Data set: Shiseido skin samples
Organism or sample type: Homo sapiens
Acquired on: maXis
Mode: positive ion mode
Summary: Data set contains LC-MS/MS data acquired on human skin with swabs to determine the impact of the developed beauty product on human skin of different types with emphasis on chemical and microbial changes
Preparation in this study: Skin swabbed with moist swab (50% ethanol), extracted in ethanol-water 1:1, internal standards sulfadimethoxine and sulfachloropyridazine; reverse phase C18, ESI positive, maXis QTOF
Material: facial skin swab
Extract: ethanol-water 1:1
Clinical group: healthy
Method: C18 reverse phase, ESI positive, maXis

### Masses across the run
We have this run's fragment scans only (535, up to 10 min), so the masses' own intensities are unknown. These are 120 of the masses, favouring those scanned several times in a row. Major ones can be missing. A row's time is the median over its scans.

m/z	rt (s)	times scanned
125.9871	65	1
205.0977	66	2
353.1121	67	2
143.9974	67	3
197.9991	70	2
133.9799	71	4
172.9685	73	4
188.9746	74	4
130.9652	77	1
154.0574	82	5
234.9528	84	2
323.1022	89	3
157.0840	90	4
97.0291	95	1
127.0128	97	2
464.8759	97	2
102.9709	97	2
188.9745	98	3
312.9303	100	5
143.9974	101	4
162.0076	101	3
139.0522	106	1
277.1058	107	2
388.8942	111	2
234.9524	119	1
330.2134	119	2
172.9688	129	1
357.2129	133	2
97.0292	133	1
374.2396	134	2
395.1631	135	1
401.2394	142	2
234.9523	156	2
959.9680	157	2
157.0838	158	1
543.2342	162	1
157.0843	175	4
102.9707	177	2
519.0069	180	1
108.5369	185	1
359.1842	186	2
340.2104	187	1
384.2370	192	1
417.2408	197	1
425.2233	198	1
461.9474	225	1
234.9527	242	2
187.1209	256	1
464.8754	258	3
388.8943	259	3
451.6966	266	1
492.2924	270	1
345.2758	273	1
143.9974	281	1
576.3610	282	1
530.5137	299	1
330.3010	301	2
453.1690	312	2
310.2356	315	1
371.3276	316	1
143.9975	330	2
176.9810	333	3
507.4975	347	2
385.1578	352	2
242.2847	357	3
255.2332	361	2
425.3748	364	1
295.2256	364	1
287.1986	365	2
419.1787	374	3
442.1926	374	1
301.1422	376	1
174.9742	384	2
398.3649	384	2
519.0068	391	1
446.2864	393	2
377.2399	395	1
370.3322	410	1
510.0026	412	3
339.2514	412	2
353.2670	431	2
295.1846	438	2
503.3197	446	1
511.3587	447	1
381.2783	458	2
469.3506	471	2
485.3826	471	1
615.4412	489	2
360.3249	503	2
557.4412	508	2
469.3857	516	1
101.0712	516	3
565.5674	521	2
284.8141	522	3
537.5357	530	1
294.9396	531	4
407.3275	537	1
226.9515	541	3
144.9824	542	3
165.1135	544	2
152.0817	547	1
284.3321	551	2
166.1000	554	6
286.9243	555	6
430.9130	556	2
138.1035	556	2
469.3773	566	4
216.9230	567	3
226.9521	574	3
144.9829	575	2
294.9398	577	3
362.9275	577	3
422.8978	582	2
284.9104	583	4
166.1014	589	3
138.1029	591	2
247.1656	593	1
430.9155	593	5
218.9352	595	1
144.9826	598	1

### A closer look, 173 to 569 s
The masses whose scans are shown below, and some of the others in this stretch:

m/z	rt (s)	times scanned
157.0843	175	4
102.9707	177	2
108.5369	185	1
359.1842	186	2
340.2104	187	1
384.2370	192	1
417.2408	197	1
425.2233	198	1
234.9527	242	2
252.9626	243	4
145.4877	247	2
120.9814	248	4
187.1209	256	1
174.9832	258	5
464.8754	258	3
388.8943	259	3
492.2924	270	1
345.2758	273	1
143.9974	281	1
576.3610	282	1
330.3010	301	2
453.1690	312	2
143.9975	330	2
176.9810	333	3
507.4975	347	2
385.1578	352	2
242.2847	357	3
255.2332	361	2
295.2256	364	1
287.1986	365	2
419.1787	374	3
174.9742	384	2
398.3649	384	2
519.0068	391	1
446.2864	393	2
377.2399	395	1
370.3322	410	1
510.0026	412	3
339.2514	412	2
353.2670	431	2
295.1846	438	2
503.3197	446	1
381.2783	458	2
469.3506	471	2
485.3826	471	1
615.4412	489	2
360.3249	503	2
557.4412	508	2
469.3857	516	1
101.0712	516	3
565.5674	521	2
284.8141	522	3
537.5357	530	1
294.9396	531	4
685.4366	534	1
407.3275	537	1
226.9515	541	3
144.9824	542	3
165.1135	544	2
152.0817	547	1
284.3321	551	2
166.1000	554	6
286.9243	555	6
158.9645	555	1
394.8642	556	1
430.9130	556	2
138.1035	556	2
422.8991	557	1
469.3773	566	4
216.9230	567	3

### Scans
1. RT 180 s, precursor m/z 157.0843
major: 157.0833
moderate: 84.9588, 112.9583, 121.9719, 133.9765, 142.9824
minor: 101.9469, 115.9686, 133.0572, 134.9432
Reads as inorganic or metal-containing ion. A better scan would help confirm this. Confidence 0.74.

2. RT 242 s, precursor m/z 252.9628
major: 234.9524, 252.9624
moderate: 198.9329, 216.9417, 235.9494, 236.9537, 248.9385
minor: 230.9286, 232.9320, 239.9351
Reads as inorganic or metal-containing ion. Confidence 0.80.

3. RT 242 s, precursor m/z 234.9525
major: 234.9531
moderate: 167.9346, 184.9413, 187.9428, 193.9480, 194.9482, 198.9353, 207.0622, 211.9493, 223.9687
Reads as inorganic or metal-containing ion. A better scan would help confirm this. Confidence 0.72.

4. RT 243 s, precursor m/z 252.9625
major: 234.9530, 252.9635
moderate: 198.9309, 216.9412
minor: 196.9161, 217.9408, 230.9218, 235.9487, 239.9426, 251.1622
Reads as inorganic or metal-containing ion. Confidence 0.80.

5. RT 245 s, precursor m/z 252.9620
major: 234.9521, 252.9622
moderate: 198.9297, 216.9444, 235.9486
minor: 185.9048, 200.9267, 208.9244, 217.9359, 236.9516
Reads as inorganic or metal-containing ion. Confidence 0.80.

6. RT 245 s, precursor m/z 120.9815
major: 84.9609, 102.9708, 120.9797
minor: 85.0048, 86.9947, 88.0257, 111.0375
Reads as inorganic or metal-containing ion. A better scan would help confirm this. Confidence 0.76.

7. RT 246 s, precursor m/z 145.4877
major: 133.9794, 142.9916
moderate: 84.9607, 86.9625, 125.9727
Reads as inorganic or metal-containing ion. A better scan would help confirm this. Confidence 0.72.

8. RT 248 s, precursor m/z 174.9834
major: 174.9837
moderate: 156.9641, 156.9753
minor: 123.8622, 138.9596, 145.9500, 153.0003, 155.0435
Reads as inorganic or metal-containing ion. A better scan would help confirm this. Confidence 0.75.

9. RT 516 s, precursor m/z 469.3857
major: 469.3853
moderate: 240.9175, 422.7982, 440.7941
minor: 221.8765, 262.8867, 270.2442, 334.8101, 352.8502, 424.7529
Tentative composition C26H54NaO5+. Another ion of the same compound would help confirm this.

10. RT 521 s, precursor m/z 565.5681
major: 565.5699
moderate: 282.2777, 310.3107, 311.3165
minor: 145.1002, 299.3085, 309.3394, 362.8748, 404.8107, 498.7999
The ion is C36H73N2O2+. A better scan would help confirm this.

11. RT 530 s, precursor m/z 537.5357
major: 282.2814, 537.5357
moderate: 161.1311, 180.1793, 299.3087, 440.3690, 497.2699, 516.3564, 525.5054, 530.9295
Tentative composition C34H69N2O2+. Confidence 0.70.
Peaks: m/z 537.5357 precursor; m/z 299.3087 C18H39N2O+; m/z 282.2814 C18H36NO+; m/z 161.1311 C12H17+
Ranked candidates for C34H68N2O2 [M+H]+: N-[2-(hexadecanoylamino)ethyl]hexadecanamide, CCCCCCCCCCCCCCCC(=O)NCCNC(=O)CCCCCCCCCCCCCCC (0.44); 2-hexyl-N-[2-(2-hexyldecanoylamino)ethyl]decanamide, CCCCCCCCC(CCCCCC)C(=O)NCCNC(=O)C(CCCCCC)CCCCCCCC (0.03); something else (0.53)

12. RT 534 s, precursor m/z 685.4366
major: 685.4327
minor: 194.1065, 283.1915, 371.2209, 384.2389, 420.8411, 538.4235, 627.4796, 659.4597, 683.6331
Tentative composition C42H63NaO4P+. Another ion of the same compound would help confirm this.

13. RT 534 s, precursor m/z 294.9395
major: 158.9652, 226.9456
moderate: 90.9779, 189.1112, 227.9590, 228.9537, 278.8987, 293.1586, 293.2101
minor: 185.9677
Reads as salt cluster ion. Confidence 0.97.

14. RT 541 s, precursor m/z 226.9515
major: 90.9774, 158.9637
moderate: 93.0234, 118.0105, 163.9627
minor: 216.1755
Reads as salt cluster ion. Confidence 0.80.

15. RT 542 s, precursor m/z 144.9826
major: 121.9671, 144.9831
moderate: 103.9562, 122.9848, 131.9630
Probably not a sample metabolite as such: chromium adduct ion, CrC2H7NO3+. Confidence 0.86.

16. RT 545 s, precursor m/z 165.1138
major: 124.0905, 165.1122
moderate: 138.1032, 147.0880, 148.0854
Tentative composition C8H13N4+.

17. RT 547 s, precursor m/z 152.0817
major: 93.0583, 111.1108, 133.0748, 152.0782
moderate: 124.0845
Tentative composition C7H10N3O+.

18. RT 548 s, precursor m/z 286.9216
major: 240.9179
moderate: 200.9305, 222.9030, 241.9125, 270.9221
Reads as inorganic or metal-containing ion. A better scan would help confirm this. Confidence 0.75.

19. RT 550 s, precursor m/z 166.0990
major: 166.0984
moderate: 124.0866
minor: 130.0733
Ion C8H12N3O+, likely [M+H]+ of C8H11N3O; structure open. A better scan would help confirm this. Confidence 0.87.
Peaks: m/z 166.0984 precursor; m/z 124.0866 C6H10N3+ (loss of C2H2O)
Ranked candidates for C8H11N3O [M+H]+: N-(4,6-dimethylpyrimidin-2-yl)acetamide, CC(=O)Nc1nc(C)cc(C)n1 (0.05); 1-(4,6-dimethyl-1,3,5-triazin-2-yl)propan-2-one, CC(=O)Cc1nc(C)nc(C)n1 (0.04); CC(=O)Nc1cnc(C)nc1C (in silico) (0.03); something else (0.88)

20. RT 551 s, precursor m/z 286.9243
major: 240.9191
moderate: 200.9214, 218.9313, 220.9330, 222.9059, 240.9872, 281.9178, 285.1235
Reads as inorganic or metal-containing ion. Confidence 0.80.

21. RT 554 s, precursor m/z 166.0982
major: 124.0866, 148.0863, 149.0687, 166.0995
Ion C8H12N3O+, likely [M+H]+ of C8H11N3O; structure open. Confidence 0.87.
Peaks: m/z 166.0995 precursor; m/z 148.0863 C8H10N3+ (loss of H2O); m/z 124.0866 C6H10N3+ (loss of C2H2O)
Ranked candidates for C8H11N3O [M+H]+: N-(2,4-diaminophenyl)acetamide, CC(=O)Nc1ccc(N)cc1N (0.28); CC(=O)Nc1ccc(C)c(N)n1 (in silico) (0.03); CC(=O)Nc1cc(C)cc(N)n1 (in silico) (0.03); something else (0.66)

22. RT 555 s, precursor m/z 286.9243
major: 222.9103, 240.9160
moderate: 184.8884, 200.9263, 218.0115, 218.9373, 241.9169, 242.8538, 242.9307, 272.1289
Reads as inorganic or metal-containing ion. Confidence 0.80.

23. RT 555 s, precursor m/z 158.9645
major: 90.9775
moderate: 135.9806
Reads as salt cluster ion. Confidence 0.80.

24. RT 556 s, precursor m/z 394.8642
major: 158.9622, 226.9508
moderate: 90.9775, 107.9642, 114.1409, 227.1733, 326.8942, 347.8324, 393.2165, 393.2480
Reads as inorganic or metal-containing ion. Confidence 0.80.

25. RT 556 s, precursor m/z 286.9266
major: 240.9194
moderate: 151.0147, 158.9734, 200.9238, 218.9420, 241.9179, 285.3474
Reads as inorganic or metal-containing ion. A better scan would help confirm this. Confidence 0.78.

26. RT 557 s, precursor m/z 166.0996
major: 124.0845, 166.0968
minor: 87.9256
The ion is C8H12N3O+. A better scan would help confirm this.

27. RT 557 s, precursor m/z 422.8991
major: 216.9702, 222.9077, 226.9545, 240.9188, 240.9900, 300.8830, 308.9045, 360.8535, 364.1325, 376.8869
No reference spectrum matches. No formula scored well.

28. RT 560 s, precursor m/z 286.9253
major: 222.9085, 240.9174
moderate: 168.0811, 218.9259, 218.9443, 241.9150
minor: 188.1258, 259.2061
Reads as inorganic or metal-containing ion. A better scan would help confirm this. Confidence 0.77.

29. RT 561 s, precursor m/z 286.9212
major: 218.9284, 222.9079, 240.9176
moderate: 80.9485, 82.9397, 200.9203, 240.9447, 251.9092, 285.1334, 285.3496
Reads as inorganic or metal-containing ion. A better scan would help confirm this. Confidence 0.66.

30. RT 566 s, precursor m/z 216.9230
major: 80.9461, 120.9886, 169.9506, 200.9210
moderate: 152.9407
Probably not a sample metabolite as such: salt cluster ion, C2O2ClF3Na3+. A better scan would help confirm this. Confidence 0.94.

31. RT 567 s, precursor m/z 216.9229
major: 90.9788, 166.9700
Probably not a sample metabolite as such: salt cluster ion, C2O2ClF3Na3+. A better scan would help confirm this. Confidence 0.94.

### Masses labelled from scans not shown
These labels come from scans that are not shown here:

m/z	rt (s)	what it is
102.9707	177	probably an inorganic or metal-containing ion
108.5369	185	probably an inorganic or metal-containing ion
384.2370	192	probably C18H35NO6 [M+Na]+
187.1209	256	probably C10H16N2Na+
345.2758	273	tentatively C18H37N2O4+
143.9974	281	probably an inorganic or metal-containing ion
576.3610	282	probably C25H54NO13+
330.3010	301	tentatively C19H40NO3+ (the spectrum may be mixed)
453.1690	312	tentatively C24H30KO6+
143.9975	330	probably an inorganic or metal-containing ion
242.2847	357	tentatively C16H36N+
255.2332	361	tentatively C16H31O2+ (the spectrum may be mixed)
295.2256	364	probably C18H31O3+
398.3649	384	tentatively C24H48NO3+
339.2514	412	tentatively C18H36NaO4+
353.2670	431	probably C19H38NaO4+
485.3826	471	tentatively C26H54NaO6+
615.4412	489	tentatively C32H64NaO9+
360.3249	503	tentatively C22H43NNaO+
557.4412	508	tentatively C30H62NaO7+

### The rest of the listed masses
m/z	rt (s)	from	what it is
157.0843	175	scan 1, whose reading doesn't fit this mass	unlabelled
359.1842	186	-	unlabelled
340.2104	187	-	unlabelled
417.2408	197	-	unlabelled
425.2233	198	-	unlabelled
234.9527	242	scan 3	probably an inorganic or metal-containing ion
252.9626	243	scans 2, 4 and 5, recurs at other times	probably an inorganic or metal-containing ion (perhaps background, or a peak's tail)
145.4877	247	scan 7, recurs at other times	probably an inorganic or metal-containing ion (perhaps background, or a peak's tail)
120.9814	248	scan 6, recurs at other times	probably an inorganic or metal-containing ion (perhaps background, or a peak's tail)
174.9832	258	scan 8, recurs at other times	probably an inorganic or metal-containing ion (perhaps background, or a peak's tail)
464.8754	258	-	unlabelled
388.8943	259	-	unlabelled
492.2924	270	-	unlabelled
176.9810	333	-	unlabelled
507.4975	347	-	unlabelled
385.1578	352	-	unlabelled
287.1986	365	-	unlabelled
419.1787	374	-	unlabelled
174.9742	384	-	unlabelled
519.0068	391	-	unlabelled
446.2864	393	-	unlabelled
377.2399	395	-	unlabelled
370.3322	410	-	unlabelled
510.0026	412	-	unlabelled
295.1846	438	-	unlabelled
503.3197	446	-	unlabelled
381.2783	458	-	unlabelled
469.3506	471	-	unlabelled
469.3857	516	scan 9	tentatively C26H54NaO5+
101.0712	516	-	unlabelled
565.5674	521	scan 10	probably C36H73N2O2+
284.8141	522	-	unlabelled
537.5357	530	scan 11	tentatively C34H69N2O2+
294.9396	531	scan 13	probably a salt cluster ion
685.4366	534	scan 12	tentatively C42H63NaO4P+
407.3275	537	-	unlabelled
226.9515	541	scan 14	probably a salt cluster ion
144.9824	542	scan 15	probably a chromium adduct ion
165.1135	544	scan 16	tentatively C8H13N4+
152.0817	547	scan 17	tentatively C7H10N3O+
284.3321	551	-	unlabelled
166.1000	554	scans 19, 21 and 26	probably C8H11N3O [M+H]+
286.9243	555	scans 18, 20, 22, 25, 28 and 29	probably an inorganic or metal-containing ion
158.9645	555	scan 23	probably a salt cluster ion
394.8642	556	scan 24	probably an inorganic or metal-containing ion
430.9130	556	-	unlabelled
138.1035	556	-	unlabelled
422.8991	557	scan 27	unlabelled
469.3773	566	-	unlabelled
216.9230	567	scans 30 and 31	probably a salt cluster ion